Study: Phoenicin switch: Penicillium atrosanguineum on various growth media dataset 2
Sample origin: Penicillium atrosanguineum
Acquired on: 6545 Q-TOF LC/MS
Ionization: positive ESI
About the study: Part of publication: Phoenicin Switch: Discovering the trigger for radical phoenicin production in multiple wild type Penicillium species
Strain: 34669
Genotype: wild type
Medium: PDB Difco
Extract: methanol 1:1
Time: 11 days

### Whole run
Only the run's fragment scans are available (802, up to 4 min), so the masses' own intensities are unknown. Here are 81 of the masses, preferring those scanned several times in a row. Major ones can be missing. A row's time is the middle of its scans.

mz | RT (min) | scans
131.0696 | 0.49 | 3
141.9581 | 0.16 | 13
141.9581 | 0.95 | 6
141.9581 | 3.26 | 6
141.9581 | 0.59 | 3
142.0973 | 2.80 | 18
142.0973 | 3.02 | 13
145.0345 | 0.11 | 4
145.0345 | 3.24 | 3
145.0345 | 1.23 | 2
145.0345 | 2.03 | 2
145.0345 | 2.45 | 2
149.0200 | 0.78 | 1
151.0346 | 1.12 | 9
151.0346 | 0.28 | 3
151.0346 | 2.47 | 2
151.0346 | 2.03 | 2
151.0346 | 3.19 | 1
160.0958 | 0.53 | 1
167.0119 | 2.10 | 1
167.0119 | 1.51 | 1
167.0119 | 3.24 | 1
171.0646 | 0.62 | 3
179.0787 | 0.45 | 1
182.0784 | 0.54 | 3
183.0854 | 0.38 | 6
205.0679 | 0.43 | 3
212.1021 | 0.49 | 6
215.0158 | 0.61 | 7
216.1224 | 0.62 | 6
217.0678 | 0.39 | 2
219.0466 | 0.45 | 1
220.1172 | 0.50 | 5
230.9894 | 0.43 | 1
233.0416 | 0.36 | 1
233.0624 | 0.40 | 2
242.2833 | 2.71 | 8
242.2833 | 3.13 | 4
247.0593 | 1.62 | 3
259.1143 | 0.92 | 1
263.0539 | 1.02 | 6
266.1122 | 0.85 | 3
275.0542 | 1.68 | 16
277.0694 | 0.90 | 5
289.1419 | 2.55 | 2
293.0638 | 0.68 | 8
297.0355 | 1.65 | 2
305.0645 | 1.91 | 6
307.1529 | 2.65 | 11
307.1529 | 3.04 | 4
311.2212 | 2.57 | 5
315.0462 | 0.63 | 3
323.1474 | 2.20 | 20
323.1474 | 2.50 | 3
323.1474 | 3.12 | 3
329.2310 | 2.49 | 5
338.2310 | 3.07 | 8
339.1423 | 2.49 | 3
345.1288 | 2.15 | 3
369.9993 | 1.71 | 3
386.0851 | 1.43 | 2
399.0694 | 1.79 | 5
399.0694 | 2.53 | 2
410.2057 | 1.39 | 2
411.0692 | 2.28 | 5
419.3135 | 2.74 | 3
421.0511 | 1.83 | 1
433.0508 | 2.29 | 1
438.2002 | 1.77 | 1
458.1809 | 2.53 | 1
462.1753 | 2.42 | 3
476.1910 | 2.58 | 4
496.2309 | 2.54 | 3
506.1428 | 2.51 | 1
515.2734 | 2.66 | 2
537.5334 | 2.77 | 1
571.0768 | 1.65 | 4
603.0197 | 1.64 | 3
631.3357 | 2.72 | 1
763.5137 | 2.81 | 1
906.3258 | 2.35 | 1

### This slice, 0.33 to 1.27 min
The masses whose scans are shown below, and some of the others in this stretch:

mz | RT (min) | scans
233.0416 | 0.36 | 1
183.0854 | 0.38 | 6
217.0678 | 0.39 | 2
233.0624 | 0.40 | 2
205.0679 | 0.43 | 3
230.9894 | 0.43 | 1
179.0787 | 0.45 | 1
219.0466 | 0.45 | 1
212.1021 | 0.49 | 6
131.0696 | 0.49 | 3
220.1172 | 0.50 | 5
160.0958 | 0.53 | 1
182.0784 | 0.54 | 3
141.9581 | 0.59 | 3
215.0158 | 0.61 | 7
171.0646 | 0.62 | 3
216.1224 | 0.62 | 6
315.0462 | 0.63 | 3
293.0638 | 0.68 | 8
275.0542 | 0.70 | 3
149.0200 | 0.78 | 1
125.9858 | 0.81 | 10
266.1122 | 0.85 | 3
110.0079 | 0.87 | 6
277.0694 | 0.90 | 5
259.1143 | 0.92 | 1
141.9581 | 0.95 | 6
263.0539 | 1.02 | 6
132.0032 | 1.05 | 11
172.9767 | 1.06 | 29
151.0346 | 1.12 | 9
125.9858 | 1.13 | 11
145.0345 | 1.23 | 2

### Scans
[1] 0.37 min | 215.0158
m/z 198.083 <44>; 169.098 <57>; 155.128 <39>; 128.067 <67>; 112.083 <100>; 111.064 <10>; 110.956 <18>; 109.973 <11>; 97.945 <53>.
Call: Ion formula C6H8NaO7+; adduct and structure open. This scan alone may not settle the call. Some main peaks are unassigned, so the spectrum may be mixed.

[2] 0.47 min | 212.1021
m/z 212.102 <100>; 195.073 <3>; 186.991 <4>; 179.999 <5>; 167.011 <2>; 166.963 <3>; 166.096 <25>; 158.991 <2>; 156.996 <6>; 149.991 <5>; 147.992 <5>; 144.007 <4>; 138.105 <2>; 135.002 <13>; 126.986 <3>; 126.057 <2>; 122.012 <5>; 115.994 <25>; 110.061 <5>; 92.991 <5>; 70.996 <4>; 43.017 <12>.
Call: Ion formula C9H14N3O3+; adduct and structure open. This scan alone may not settle the call.

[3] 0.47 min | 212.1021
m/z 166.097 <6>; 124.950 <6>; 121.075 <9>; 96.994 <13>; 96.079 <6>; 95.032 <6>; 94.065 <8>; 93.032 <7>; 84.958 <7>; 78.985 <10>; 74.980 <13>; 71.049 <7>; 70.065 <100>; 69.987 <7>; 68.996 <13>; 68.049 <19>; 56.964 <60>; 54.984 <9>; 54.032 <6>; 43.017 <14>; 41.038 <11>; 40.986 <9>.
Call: Likely formula C9H13N3O3 ([M+H]+, ion C9H14N3O3+). This scan alone may not settle the call. Estimated probability 0.87.
Annotated peaks: 41.038: C3H5+; 43.017: C2H3O+; 68.049: C4H6N+; 68.996: C3HO2+; 70.065: C4H8N+; 71.049: C4H7O+; 93.032: C6H5O+; 94.065: C6H8N+; 96.079: C6H10N+; 121.075: C7H9N2+; 166.097: C8H12N3O+

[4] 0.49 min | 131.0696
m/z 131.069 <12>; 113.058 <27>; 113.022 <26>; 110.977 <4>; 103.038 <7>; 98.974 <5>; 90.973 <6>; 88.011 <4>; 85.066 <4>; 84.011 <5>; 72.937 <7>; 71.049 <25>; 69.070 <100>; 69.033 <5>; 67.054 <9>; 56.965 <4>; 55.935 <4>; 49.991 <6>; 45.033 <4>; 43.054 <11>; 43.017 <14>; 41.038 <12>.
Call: [M+H]+ of C6H10O3. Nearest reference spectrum Mevalolactone, CC1(O)CCOC(=O)C1; the fit is partial, so an isomer is as likely. (Organoheterocyclic compounds / Lactones).
Annotated peaks: 41.038: C3H5+; 43.017: C2H3O+; 43.054: C3H7+; 67.054: C5H7+; 69.070: C5H9+; 71.049: C4H7O+; 85.066: C5H9O+; 103.038: C4H7O3+; 113.058: C6H9O2+; 131.069: precursor

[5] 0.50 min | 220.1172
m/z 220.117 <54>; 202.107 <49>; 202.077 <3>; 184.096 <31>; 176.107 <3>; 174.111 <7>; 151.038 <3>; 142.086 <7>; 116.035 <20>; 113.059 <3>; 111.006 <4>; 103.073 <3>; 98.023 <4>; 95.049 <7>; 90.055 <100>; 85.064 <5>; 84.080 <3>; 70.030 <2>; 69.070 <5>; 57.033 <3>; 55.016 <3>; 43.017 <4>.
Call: Putatively pantothenic acid (C9H17NO5, [M+H]+): CC(C)(CO)C(O)C(=O)NCCC(=O)O. (Organic oxygen compounds > Organooxygen compounds).
Annotated peaks: 69.070: C5H9+; 85.064: C5H9O+; 90.055: C3H8NO2+; 95.049: C6H7O+; 98.023: C4H4NO2+; 103.073: C5H11O2+; 116.035: C4H6NO3+; 142.086: C7H12NO2+; 174.111: C8H16NO3+; 184.096: C9H14NO3+; 202.107: C9H16NO4+; 220.117: precursor

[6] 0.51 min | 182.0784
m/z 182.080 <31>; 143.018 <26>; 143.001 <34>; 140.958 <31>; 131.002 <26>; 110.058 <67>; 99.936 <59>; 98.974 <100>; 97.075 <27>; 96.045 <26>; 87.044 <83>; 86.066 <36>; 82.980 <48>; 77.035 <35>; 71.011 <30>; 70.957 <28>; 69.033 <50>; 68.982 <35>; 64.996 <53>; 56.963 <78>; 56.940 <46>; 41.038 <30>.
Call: Ion formula C7H13NNaO3+; adduct and structure open. This ion alone may not settle the call. Some main peaks are unassigned, so the spectrum may be mixed.

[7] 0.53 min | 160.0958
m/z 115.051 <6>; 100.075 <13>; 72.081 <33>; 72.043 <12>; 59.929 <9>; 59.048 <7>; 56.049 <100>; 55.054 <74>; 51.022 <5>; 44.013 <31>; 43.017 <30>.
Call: Likely C2:0 N-Acyl 5-aminovaleric acid, CC(=O)NCCCCC(=O)O (C7H13NO3, [M+H]+). Estimated probability 0.75. Class: Fatty Acyls.
Annotated peaks: 43.017: C2H3O+; 44.013: CH2NO+; 51.022: C4H3+; 55.054: C4H7+; 56.049: C3H6N+; 59.048: C3H7O+; 72.043: C3H6NO+; 72.081: C4H10N+; 100.075: C5H10NO+
Candidates for C7H13NO3 [M+H]+, with the chance of each: C2:0 N-Acyl 5-aminovaleric acid, CC(=O)NCCCCC(=O)O 75%; none of these 25%

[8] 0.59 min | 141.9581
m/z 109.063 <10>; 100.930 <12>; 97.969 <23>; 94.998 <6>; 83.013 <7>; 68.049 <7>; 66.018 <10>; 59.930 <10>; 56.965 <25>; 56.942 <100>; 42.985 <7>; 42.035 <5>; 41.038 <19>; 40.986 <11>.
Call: Reads as inorganic or metal-containing ion. Estimated probability 0.80.

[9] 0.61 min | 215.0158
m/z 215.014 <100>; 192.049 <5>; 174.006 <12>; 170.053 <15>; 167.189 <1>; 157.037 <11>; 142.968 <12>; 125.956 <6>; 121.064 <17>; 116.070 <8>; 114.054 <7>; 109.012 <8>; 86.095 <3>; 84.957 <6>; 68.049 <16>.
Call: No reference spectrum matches. No formula scored well.

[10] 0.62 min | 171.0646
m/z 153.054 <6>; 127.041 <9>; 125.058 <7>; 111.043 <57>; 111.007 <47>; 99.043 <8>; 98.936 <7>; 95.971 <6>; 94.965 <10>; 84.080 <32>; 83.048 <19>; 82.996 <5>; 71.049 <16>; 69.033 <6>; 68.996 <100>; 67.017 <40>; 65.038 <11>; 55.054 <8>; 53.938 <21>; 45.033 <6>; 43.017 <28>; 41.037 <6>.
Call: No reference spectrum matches. No formula scored well. Losses from the precursor: C2H4O2 to 111.043. Fragments with one fitting formula: 55.054 C4H7+, 45.033 C2H5O+, 43.017 C2H3O+, 41.037 C3H5+.

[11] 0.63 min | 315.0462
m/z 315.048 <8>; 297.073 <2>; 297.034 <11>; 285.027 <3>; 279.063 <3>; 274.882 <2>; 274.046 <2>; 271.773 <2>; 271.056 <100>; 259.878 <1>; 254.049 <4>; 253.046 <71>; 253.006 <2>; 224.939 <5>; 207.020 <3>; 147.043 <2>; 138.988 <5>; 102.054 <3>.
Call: Likely formula C14H12O7 ([M+Na]+, ion C14H12NaO7+). This ion alone may not settle the call. Estimated probability 0.92.
Annotated peaks: 253.046: C13H10NaO4+; 271.056: C13H12NaO5+; 297.034: C14H10NaO6+; 315.048: precursor

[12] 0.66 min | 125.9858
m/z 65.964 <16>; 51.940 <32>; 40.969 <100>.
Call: Reads as inorganic or metal-containing ion. This scan alone may not settle the call. Estimated probability 0.73.

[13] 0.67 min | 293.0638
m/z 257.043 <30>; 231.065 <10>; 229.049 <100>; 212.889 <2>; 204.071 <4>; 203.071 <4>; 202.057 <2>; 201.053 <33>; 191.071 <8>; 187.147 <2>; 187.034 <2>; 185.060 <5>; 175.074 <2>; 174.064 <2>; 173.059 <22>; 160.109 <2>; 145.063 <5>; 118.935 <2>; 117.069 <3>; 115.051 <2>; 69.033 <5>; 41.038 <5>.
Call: Elutes with scan 11, and together they fit one molecule, C14H12O7, as [M+Na]+ there and [M+H]+ here. The ion is then C14H13O7+.
Annotated peaks: 41.038: C3H5+; 69.033: C4H5O+; 145.063: C10H9O+; 173.059: C11H9O2+; 185.060: C12H9O2+; 191.071: C11H11O3+; 201.053: C12H9O3+; 203.071: C12H11O3+; 229.049: C13H9O4+; 231.065: C13H11O4+; 257.043: C14H9O5+

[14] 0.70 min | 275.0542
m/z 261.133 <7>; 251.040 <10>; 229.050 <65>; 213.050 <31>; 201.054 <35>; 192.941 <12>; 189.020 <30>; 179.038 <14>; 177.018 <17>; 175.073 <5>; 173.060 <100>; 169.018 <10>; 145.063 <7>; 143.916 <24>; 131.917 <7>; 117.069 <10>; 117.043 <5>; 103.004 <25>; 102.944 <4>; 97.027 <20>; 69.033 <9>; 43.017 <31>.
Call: Ion formula probably C14H11O6+. Estimated probability 0.86.
Annotated peaks: 43.017: C2H3O+; 69.033: C4H5O+; 97.027: C5H5O2+; 103.004: C3H3O4+; 145.063: C10H9O+; 173.060: C11H9O2+; 175.073: C11H11O2+; 177.018: C9H5O4+; 201.054: C12H9O3+; 229.050: C13H9O4+

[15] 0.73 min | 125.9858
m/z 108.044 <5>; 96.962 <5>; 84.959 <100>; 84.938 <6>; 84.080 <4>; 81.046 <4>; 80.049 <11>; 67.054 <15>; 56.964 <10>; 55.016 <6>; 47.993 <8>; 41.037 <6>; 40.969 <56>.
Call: Reads as inorganic or metal-containing ion. Estimated probability 0.80.

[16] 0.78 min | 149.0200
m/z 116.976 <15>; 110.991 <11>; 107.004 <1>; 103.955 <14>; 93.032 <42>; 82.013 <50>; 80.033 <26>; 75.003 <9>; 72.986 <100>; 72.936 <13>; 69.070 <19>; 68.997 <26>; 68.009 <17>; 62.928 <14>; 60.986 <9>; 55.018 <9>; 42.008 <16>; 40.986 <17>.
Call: Ion formula C6H6NaO3+; adduct and structure open. This ion alone may not settle the call. Some main peaks are unassigned, so the spectrum may be mixed.

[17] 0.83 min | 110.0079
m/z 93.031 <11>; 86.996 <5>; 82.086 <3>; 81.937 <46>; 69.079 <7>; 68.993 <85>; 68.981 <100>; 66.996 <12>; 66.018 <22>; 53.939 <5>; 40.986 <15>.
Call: Ion formula probably CH4NO5+. Some main peaks are unassigned, so the spectrum may be mixed.

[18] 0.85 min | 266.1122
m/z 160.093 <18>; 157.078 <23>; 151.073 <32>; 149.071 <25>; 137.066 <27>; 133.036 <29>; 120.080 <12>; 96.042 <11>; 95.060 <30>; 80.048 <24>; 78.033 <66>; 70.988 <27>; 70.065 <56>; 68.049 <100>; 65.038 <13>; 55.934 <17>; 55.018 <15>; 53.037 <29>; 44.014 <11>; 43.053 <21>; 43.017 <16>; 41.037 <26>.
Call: Likely formula C12H15N3O4 ([M+H]+, ion C12H16N3O4+). This scan alone may not settle the call. Estimated probability 0.70.
Annotated peaks: 41.037: C3H5+; 43.017: C2H3O+; 43.053: C3H7+; 44.014: CH2NO+; 53.037: C4H5+; 55.018: C3H3O+; 65.038: C5H5+; 68.049: C4H6N+; 70.065: C4H8N+; 78.033: C5H4N+; 80.048: C5H6N+; 95.060: C5H7N2+; 96.042: C5H6NO+; 120.080: C8H10N+; 149.071: C8H9N2O+; 151.073: C4H11N2O4+

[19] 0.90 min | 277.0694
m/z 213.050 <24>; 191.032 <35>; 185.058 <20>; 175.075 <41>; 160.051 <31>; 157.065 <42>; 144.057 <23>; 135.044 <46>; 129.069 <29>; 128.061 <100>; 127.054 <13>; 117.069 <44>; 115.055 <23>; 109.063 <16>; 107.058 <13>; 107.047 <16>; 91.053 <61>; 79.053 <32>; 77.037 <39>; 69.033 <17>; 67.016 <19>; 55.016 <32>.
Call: Likely formula C14H12O6 ([M+H]+, ion C14H13O6+). Estimated probability 0.75.
Annotated peaks: 55.016: C3H3O+; 67.016: C4H3O+; 69.033: C4H5O+; 77.037: C6H5+; 79.053: C6H7+; 91.053: C7H7+; 107.047: C7H7O+; 109.063: C7H9O+; 115.055: C9H7+; 117.069: C9H9+; 127.054: C10H7+; 129.069: C10H9+; 135.044: C8H7O2+; 157.065: C11H9O+; 175.075: C11H11O2+; 185.058: C12H9O2+; 191.032: C10H7O4+

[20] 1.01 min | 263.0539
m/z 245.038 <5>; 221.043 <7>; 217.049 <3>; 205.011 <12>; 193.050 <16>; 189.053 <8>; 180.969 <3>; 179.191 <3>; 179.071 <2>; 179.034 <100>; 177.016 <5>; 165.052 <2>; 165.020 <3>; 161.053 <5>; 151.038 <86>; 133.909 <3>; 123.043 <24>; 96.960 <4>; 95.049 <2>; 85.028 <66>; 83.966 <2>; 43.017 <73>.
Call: Likely formula C13H10O6 ([M+H]+, ion C13H11O6+). Estimated probability 0.86.
Annotated peaks: 43.017: C2H3O+; 85.028: C4H5O2+; 123.043: C7H7O2+; 151.038: C8H7O3+; 179.034: C9H7O4+; 189.053: C11H9O3+; 193.050: C10H9O4+; 221.043: C11H9O5+
Candidates for C13H10O6 [M+H]+, with the chance of each: CC1=CC(=O)C(=Cc2c(O)cc(C)oc2=O)C(=O)O1 24%; Erubescenschromone A, CC1=CC(=O)C2(COc3cc(O)c(O)cc3C2=O)O1 5%; none of these 71%

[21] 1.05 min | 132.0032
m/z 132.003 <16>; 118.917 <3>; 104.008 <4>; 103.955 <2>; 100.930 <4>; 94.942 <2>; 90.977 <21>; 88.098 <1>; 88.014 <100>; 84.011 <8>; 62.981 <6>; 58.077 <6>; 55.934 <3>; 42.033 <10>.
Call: Reads as inorganic or metal-containing ion. This scan alone may not settle the call. Estimated probability 0.78.

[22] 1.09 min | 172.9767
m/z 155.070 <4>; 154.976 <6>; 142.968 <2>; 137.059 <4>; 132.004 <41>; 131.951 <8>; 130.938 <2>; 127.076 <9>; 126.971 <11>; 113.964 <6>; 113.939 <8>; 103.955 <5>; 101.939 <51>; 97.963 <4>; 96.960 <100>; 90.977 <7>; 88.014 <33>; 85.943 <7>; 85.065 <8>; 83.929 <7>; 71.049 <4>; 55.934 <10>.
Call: Reads as inorganic or metal-containing ion. Estimated probability 0.80.

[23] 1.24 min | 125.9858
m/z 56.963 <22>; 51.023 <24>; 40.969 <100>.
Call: Reads as inorganic or metal-containing ion. Estimated probability 0.80.

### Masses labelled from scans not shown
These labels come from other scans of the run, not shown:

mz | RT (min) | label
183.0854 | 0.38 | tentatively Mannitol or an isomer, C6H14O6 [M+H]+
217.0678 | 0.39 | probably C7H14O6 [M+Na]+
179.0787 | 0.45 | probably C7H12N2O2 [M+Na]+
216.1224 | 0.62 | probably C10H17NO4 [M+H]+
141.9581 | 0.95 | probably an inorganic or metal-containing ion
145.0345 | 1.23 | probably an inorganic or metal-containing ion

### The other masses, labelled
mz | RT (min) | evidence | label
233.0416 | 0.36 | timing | probably [M+K]+ of the molecule that gives 217.0678 (C7H14O6)
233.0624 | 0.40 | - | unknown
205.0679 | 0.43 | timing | probably [M+Na]+ of the molecule that gives 183.0854 (tentatively Mannitol or an isomer)
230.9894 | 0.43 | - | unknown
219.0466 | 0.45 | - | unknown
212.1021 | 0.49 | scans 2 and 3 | probably C9H13N3O3 [M+H]+
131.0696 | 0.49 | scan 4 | tentatively Mevalolactone or an isomer, C6H10O3 [M+H]+
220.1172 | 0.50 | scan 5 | putatively pantothenic acid, C9H17NO5 [M+H]+
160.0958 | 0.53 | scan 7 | likely C2:0 N-Acyl 5-aminovaleric acid, C7H13NO3 [M+H]+
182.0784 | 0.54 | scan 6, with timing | probably [M+Na]+ of the molecule that gives 160.0958 (likely C2:0 N-Acyl 5-aminovaleric acid)
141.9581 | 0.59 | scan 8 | probably an inorganic or metal-containing ion
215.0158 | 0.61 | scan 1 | probably C6H8NaO7+ (the spectrum may be mixed)
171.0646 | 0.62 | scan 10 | unknown
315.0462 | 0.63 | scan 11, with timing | probably [M+Na]+ of the molecule that gives 293.0638 (C14H12O7)
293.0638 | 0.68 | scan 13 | probably C14H12O7 [M+H]+
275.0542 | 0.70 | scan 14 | tentatively C14H11O6+
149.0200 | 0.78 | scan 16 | probably C6H6NaO3+ (the spectrum may be mixed)
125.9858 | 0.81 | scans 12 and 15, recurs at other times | probably an inorganic or metal-containing ion (perhaps background, or a peak's tail)
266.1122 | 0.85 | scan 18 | probably C12H15N3O4 [M+H]+
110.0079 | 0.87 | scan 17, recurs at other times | tentatively CH4NO5+ (the spectrum may be mixed) (perhaps background, or a peak's tail)
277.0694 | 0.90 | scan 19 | probably C14H12O6 [M+H]+
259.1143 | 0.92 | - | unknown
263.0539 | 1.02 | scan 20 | probably C13H10O6 [M+H]+
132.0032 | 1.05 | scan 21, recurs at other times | probably an inorganic or metal-containing ion (perhaps background, or a peak's tail)
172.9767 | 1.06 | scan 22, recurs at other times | probably an inorganic or metal-containing ion (perhaps background, or a peak's tail)
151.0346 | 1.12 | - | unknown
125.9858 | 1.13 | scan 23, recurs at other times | probably an inorganic or metal-containing ion (perhaps background, or a peak's tail)

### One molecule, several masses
- At 0.38 min, 2 masses probably come from one molecule, tentatively Mannitol or an isomer (C6H14O6): 183.0854 [M+H]+ and 205.0679 [M+Na]+.
- At 0.39 min, 2 masses probably come from one molecule, C7H14O6: 217.0678 [M+Na]+ and 233.0416 [M+K]+.
- At 0.53 min, 2 masses probably come from one molecule, likely C2:0 N-Acyl 5-aminovaleric acid (C7H13NO3): 160.0958 [M+H]+ and 182.0784 [M+Na]+.
- At 0.68 min, 2 masses probably come from one molecule, C14H12O7: 293.0638 [M+H]+ and 315.0462 [M+Na]+.